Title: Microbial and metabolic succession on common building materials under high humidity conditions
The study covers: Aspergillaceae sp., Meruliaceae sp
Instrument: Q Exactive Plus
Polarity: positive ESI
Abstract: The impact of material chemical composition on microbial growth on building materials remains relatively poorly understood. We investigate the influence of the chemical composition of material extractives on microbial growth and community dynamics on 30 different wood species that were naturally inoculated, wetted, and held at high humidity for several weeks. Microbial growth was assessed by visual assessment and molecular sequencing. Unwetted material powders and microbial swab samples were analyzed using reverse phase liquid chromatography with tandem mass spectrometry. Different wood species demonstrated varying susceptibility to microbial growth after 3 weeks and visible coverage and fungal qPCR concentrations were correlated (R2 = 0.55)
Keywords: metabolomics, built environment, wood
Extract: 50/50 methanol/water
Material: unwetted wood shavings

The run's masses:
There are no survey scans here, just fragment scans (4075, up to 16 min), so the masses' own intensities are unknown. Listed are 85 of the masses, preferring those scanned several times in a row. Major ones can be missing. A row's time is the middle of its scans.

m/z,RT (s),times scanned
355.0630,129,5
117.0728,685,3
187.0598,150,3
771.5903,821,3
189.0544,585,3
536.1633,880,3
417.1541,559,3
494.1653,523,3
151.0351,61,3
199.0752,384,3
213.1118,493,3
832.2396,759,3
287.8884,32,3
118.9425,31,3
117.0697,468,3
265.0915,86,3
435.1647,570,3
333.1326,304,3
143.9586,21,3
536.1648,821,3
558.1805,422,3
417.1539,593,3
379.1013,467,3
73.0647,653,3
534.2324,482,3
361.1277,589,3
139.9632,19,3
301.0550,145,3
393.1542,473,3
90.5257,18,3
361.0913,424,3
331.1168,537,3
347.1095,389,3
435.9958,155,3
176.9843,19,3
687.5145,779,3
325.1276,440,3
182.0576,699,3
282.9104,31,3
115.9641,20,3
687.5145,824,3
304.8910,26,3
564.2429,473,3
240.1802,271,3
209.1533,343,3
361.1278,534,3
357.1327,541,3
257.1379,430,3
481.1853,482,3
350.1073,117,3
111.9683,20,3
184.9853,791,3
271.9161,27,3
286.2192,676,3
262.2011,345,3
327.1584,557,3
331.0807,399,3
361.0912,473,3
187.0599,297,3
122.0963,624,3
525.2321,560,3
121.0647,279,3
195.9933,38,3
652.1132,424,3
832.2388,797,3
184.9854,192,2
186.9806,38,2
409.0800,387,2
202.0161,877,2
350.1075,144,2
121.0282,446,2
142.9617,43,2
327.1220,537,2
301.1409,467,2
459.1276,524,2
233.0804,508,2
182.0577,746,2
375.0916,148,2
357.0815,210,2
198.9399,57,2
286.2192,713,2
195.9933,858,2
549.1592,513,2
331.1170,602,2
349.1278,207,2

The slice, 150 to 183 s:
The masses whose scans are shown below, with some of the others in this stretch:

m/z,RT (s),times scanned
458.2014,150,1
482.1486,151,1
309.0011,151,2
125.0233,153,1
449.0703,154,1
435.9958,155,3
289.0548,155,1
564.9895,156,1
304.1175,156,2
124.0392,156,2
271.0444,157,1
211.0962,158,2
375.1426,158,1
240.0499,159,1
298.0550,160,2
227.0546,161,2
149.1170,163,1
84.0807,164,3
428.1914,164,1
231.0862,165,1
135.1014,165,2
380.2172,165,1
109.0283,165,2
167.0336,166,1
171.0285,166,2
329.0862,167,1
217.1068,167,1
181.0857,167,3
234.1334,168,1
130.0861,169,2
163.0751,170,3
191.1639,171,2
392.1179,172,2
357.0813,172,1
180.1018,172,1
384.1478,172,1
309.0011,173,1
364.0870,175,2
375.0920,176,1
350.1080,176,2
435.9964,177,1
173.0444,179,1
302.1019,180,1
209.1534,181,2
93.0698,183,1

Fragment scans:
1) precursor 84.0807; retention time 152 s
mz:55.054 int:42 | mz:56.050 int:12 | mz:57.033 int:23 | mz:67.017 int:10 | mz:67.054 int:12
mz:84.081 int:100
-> The ion is C5H10N+.
Peaks: 84.081 C5H10N+ precursor; 67.054 C5H7+ (loss of NH3); 56.050 C3H6N+ (loss of C2H4); 55.054 C4H7+ (loss of CH3N)

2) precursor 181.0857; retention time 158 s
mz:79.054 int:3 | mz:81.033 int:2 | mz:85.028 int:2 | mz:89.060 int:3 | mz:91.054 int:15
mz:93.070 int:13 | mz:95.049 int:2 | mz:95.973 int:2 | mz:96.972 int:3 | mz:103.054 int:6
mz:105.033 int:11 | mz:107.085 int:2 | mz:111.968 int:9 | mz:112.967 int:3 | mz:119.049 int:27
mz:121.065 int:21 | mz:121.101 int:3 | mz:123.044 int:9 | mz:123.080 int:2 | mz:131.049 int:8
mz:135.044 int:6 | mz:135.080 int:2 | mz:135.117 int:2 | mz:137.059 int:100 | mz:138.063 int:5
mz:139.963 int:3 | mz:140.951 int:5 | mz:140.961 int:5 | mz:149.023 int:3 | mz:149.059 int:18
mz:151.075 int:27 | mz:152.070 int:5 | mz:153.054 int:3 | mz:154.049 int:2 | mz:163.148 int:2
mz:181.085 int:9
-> The ion is C10H13O3+.
Peaks: 181.085 C10H13O3+ precursor; 151.075 C9H11O2+ (loss of CH2O); 149.059 C9H9O2+ (loss of CH4O); 137.059 C8H9O2+ (loss of C2H4O); 135.044 C8H7O2+ (loss of C2H6O); 131.049 C9H7O+; 123.044 C7H7O2+ (loss of C3H6O); 121.065 C8H9O+ (loss of C2H4O2); 119.049 C8H7O+ (loss of C2H6O2); 105.033 C7H5O+ (loss of C3H8O2); 103.054 C8H7+ (loss of C2H6O3); 93.070 C7H9+ (loss of C3H4O3); 91.054 C7H7+ (loss of C3H6O3)
Ranked candidates for C10H12O3 [M+H]+: Coniferyl alcohol, COc1cc(C=CCO)ccc1O, p=11%; other, p=89%

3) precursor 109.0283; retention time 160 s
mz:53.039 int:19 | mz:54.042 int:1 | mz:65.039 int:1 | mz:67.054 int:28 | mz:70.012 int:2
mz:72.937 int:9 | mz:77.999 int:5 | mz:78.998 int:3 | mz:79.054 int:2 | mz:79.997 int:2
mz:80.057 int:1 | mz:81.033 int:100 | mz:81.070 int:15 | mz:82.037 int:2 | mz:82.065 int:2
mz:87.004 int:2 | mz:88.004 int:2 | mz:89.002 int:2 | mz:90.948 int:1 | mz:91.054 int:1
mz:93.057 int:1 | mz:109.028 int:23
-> The ion is C6H5O2+. May be an in-source fragment.
Peaks: 109.028 C6H5O2+ precursor; 81.033 C5H5O+ (loss of CO); 53.039 C4H5+ (loss of C2O2)

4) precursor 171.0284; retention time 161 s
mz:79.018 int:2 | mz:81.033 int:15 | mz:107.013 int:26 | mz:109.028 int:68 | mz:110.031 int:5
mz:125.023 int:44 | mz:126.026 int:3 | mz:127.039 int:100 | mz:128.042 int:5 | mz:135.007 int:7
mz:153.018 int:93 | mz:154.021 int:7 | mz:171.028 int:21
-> [M+H]+, C7H6O5, O=C(O)c1cc(O)c(O)c(O)c1, Gallic acid [level 2].
Peaks: 171.028 C7H7O5+ precursor; 153.018 C7H5O4+ (loss of H2O); 127.039 C6H7O3+ (loss of CO2); 125.023 C6H5O3+ (loss of CH2O2); 109.028 C6H5O2+ (loss of CH2O3); 81.033 C5H5O+ (loss of C2H2O4)

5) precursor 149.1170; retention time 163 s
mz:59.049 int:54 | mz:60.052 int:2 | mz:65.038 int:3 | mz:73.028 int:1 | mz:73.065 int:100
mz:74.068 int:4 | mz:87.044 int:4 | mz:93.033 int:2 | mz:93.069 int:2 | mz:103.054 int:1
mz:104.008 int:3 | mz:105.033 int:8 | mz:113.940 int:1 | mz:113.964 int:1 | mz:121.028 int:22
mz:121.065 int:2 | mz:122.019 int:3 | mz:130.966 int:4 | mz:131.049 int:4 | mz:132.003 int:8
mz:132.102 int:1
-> Ion C7H17O3+, likely [M+H]+ of C7H16O3; structure open.
Peaks: 73.065 C4H9O+ (loss of C3H8O2); 59.049 C3H7O+ (loss of C4H10O2)

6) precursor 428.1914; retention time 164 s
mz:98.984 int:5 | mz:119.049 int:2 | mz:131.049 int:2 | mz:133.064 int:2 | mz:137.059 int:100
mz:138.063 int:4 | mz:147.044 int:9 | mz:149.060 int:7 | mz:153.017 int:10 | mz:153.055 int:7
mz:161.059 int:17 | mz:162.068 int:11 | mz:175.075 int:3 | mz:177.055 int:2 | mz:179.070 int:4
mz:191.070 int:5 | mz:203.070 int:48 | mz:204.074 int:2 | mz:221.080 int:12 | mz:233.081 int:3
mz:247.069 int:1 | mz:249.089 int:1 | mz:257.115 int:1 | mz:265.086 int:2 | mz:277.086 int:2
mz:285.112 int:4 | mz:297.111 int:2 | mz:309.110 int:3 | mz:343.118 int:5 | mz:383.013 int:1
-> Ion C20H30NO9+, likely [M+NH4]+ of C20H26O9; structure open.
Peaks: 343.118 C19H19O6+; 285.112 C17H17O4+; 221.080 C12H13O4+; 203.070 C12H11O3+; 191.070 C11H11O3+; 179.070 C10H11O3+; 162.068 C10H10O2+•; 161.059 C10H9O2+; 153.055 C8H9O3+; 153.017 C7H5O4+; 149.060 C9H9O2+; 147.044 C9H7O2+; 137.059 C8H9O2+
Ranked candidates for C20H26O9 [M+NH4]+: COc1cc(C(O)C(CO)Oc2ccc(C(O)C(O)CO)cc2OC)ccc1O, p=49%; other, p=51%

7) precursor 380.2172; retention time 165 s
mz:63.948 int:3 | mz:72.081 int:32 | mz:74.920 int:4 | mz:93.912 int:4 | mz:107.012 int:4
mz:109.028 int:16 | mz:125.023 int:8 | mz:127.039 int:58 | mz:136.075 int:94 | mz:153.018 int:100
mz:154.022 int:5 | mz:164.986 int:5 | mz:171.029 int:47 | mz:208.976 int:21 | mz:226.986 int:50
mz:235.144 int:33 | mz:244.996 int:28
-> Tentative formulas, best first: C19H30N3O5+ 0.54. If right, neutral C19H29N3O5, [M+H]+. Assuming C19H30N3O5+: assigned product ions: 235.144 C13H19N2O2+, 171.029 C7H7O5+, 153.018 C7H5O4+, 136.075 C8H10NO+, 127.039 C6H7O3+, 125.023 C6H5O3+, 109.028 C6H5O2+, 72.081 C4H10N+. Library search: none.

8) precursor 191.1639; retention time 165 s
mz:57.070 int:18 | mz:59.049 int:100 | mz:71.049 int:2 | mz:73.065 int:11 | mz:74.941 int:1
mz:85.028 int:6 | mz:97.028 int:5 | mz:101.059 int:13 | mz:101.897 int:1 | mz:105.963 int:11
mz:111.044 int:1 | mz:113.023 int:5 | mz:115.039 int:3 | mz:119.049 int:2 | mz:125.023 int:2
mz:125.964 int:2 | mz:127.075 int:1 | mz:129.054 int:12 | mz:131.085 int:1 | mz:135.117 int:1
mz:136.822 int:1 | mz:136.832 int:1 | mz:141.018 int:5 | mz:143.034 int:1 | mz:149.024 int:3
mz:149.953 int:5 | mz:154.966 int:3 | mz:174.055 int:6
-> Ion C10H23O3+, likely [M+H]+ of C10H22O3; structure open.
Peaks: 101.059 C5H9O2+; 73.065 C4H9O+ (loss of C6H14O2); 59.049 C3H7O+ (loss of C7H16O2); 57.070 C4H9+ (loss of C6H14O3)
Ranked candidates for C10H22O3 [M+H]+: 1-(1-butoxypropan-2-yloxy)propan-2-ol, CCCCOCC(C)OCC(C)O, p=7%; 3-(3-butoxypropoxy)propan-1-ol, CCCCOCCCOCCCO (in silico), p=7%; other, p=86%

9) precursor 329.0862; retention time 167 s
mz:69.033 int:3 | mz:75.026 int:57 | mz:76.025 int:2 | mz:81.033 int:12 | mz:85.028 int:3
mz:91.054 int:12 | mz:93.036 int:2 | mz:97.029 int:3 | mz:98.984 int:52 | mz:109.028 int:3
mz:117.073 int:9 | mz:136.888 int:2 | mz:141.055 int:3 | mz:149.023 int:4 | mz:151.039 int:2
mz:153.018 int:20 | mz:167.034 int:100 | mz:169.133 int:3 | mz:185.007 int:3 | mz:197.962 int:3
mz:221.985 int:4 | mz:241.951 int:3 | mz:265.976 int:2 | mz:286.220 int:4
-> Ion formula probably C14H17O9+.
Peaks: 167.034 C8H7O4+ (loss of C6H10O5); 153.018 C7H5O4+ (loss of C7H12O5); 91.054 C7H7+; 81.033 C5H5O+

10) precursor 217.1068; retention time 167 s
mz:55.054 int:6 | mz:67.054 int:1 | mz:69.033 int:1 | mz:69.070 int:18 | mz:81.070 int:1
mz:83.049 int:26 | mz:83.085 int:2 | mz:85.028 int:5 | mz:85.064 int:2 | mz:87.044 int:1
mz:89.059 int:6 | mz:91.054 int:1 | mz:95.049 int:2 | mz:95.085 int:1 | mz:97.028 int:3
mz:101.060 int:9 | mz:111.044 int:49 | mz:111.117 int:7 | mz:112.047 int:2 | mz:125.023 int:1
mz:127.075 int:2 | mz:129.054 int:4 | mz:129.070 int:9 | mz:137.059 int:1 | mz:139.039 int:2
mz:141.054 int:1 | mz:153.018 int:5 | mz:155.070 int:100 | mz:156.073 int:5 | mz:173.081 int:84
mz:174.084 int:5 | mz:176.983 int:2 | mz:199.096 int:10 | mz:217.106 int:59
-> The ion is C10H17O5+.
Peaks: 217.106 C10H17O5+ precursor; 199.096 C10H15O4+ (loss of H2O); 173.081 C8H13O4+ (loss of C2H4O); 155.070 C8H11O3+ (loss of C2H6O2); 111.117 C8H15+ (loss of C2H2O5); 111.044 C6H7O2+ (loss of C4H10O3); 101.060 C5H9O2+ (loss of C5H8O3); 89.059 C4H9O2+ (loss of C6H8O3); 85.028 C4H5O2+ (loss of C6H12O3); 83.049 C5H7O+ (loss of C5H10O4); 69.070 C5H9+ (loss of C5H8O5); 55.054 C4H7+ (loss of C6H10O5)

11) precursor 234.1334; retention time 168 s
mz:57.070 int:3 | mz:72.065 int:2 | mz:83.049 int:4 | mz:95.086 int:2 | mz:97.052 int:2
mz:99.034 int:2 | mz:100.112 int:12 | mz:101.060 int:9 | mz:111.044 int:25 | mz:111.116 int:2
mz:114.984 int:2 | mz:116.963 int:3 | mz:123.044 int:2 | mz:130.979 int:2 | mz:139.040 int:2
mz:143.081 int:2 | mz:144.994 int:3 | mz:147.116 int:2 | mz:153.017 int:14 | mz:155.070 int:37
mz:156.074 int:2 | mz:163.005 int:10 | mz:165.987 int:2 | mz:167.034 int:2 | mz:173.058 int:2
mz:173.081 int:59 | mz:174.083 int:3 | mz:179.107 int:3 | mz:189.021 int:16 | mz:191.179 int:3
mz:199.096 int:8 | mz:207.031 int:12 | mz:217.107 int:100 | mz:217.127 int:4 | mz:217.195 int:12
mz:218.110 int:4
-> The ion is C10H20NO5+.
Peaks: 217.107 C10H17O5+ (loss of NH3); 199.096 C10H15O4+ (loss of H2O + NH3); 173.081 C8H13O4+ (loss of C2H7NO); 155.070 C8H11O3+; 111.044 C6H7O2+; 101.060 C5H9O2+ (loss of C5H11NO3); 83.049 C5H7O+ (loss of C5H13NO4)

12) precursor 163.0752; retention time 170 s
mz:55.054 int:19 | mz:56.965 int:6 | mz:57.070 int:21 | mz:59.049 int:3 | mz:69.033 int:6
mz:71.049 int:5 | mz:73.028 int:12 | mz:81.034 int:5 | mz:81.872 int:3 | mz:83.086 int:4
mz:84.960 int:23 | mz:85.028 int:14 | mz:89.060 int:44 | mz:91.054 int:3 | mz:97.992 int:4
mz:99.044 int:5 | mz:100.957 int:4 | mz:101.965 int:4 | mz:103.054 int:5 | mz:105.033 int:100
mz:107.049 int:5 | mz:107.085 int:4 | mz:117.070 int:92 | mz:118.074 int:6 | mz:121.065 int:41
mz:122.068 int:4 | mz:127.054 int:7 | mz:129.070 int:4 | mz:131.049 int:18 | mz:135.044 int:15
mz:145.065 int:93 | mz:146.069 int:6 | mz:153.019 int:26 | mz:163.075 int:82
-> The ion is C10H11O2+. May be an in-source fragment.
Peaks: 163.075 C10H11O2+ precursor; 145.065 C10H9O+ (loss of H2O); 135.044 C8H7O2+ (loss of C2H4); 131.049 C9H7O+ (loss of CH4O); 127.054 C10H7+ (loss of 2 H2O); 121.065 C8H9O+ (loss of C2H2O); 117.070 C9H9+ (loss of CH2O2); 107.049 C7H7O+ (loss of C3H4O); 105.033 C7H5O+ (loss of C3H6O); 103.054 C8H7+ (loss of C2H4O2); 99.044 C5H7O2+ (loss of C5H4); 85.028 C4H5O2+ (loss of C6H6); 81.034 C5H5O+ (loss of C5H6O); 73.028 C3H5O2+ (loss of C7H6); 71.049 C4H7O+ (loss of C6H4O); 69.033 C4H5O+ (loss of C6H6O); 55.054 C4H7+ (loss of C6H4O2)

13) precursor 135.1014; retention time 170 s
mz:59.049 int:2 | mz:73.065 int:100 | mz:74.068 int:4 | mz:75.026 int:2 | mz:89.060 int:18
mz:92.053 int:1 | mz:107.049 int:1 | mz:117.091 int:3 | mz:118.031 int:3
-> The ion is C6H15O3+.
Peaks: 89.060 C4H9O2+ (loss of C2H6O); 73.065 C4H9O+ (loss of C2H6O2)

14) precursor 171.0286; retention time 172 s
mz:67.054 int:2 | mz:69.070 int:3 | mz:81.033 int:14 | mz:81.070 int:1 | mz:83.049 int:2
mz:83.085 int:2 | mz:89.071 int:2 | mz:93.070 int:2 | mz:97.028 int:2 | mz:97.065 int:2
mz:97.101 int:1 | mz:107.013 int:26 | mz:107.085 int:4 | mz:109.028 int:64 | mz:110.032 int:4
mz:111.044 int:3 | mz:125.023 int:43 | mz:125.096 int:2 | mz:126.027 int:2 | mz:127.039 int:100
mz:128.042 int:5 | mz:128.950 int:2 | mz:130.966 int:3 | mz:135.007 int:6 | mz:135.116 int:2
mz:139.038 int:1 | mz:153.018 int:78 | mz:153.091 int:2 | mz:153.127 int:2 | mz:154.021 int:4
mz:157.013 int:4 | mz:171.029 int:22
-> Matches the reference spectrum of Gallic acid. Formula C7H6O5, ion [M+H]+, structure OC(=O)c1cc(O)c(O)c(O)c1.
Peaks: 171.029 C7H7O5+ precursor; 153.018 C7H5O4+ (loss of H2O); 127.039 C6H7O3+ (loss of CO2); 125.023 C6H5O3+ (loss of CH2O2); 109.028 C6H5O2+ (loss of CH2O3); 97.028 C5H5O2+ (loss of C2H2O3); 81.033 C5H5O+ (loss of C2H2O4)

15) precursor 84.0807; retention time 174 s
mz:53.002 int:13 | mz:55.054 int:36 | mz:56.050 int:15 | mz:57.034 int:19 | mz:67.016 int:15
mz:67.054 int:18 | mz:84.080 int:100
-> The ion is C5H10N+.
Peaks: 84.080 C5H10N+ precursor; 67.054 C5H7+ (loss of NH3); 56.050 C3H6N+ (loss of C2H4); 55.054 C4H7+ (loss of CH3N)

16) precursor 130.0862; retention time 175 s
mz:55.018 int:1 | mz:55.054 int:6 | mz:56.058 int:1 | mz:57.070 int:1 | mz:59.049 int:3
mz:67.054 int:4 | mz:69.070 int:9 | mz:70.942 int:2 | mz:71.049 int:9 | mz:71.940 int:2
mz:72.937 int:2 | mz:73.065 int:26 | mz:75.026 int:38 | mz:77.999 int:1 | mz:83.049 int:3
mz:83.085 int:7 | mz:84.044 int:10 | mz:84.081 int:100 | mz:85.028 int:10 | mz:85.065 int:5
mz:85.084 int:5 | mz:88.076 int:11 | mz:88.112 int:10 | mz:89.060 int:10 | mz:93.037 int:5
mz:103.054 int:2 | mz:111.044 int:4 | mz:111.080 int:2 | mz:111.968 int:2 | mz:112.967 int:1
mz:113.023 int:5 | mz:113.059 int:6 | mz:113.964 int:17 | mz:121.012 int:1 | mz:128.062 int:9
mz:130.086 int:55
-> Ion C6H12NO2+, likely [M+H]+ of C6H11NO2; structure open.
Peaks: 130.086 C6H12NO2+ precursor; 113.059 C6H9O2+ (loss of NH3); 89.060 C4H9O2+ (loss of C2H3N); 88.076 C4H10NO+ (loss of C2H2O); 85.065 C5H9O+ (loss of CH3NO); 85.028 C4H5O2+ (loss of C2H7N); 84.081 C5H10N+ (loss of CH2O2); 84.044 C4H6NO+ (loss of C2H6O); 73.065 C4H9O+ (loss of C2H3NO); 71.049 C4H7O+ (loss of C2H5NO); 69.070 C5H9+ (loss of CH3NO2); 67.054 C5H7+ (loss of CH5NO2); 55.054 C4H7+ (loss of C2H5NO2)

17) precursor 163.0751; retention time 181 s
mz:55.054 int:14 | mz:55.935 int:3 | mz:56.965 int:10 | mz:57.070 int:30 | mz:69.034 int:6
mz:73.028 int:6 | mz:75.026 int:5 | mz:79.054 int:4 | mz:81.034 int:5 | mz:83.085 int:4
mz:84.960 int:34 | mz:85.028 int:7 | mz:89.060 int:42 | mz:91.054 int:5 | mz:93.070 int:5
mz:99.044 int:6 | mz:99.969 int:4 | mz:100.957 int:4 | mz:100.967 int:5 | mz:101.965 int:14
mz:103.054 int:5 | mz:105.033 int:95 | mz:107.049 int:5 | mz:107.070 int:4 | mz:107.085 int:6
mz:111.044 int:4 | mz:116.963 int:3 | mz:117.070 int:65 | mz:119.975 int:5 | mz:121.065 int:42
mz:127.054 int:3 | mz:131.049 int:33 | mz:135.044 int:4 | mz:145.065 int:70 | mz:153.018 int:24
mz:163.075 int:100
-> The ion is C10H11O2+.
Peaks: 163.075 C10H11O2+ precursor; 145.065 C10H9O+ (loss of H2O); 135.044 C8H7O2+ (loss of C2H4); 131.049 C9H7O+ (loss of CH4O); 121.065 C8H9O+ (loss of C2H2O); 117.070 C9H9+ (loss of CH2O2); 111.044 C6H7O2+ (loss of C4H4); 107.085 C8H11+ (loss of C2O2); 107.049 C7H7O+ (loss of C3H4O); 105.033 C7H5O+ (loss of C3H6O); 103.054 C8H7+ (loss of C2H4O2); 99.044 C5H7O2+ (loss of C5H4); 93.070 C7H9+ (loss of C3H2O2); 91.054 C7H7+ (loss of C3H4O2); 85.028 C4H5O2+ (loss of C6H6); 81.034 C5H5O+ (loss of C5H6O); 73.028 C3H5O2+ (loss of C7H6); 69.034 C4H5O+ (loss of C6H6O); 55.054 C4H7+ (loss of C6H4O2)

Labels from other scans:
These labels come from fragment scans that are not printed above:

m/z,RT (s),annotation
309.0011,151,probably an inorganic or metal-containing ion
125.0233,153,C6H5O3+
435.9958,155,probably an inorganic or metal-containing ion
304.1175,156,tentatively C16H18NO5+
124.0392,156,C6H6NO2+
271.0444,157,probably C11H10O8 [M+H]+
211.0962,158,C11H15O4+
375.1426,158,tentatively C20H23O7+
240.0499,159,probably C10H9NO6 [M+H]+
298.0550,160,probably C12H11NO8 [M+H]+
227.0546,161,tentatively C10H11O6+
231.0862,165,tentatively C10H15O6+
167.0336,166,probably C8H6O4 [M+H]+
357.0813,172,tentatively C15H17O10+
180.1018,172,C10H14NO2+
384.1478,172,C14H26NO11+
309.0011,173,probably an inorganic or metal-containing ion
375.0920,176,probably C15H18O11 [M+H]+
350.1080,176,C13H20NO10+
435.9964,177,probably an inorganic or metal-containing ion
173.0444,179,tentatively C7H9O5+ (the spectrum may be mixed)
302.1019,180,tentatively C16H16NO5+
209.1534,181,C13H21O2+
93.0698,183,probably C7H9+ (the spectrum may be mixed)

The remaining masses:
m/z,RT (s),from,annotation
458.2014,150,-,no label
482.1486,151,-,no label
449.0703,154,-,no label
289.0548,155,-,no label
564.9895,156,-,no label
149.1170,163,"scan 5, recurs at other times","probably C7H16O3 [M+H]+ (perhaps background, or a peak's tail)"
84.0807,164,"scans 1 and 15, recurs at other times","C5H10N+ (perhaps background, or a peak's tail)"
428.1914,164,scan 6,probably C20H26O9 [M+NH4]+
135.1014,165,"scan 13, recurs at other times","C6H15O3+ (perhaps background, or a peak's tail)"
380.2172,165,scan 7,no label
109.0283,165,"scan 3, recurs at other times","C6H5O2+ (perhaps background, or a peak's tail)"
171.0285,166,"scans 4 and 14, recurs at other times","putatively Gallic acid, C7H6O5 [M+H]+ (perhaps background, or a peak's tail)"
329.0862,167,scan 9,tentatively C14H17O9+
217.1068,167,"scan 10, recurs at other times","C10H17O5+ (perhaps background, or a peak's tail)"
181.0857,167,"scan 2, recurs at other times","C10H13O3+ (perhaps background, or a peak's tail)"
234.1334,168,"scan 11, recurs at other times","C10H20NO5+ (perhaps background, or a peak's tail)"
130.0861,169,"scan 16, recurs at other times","probably C6H11NO2 [M+H]+ (perhaps background, or a peak's tail)"
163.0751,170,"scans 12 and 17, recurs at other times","C10H11O2+ (perhaps background, or a peak's tail)"
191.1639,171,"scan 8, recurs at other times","probably C10H22O3 [M+H]+ (perhaps background, or a peak's tail)"
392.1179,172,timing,probably [M+NH4]+ of the molecule that gives 375.0920 (C15H18O11)
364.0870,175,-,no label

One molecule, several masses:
- At 176 s, 2 masses probably come from one molecule, C15H18O11: 375.0920 [M+H]+ and 392.1179 [M+NH4]+.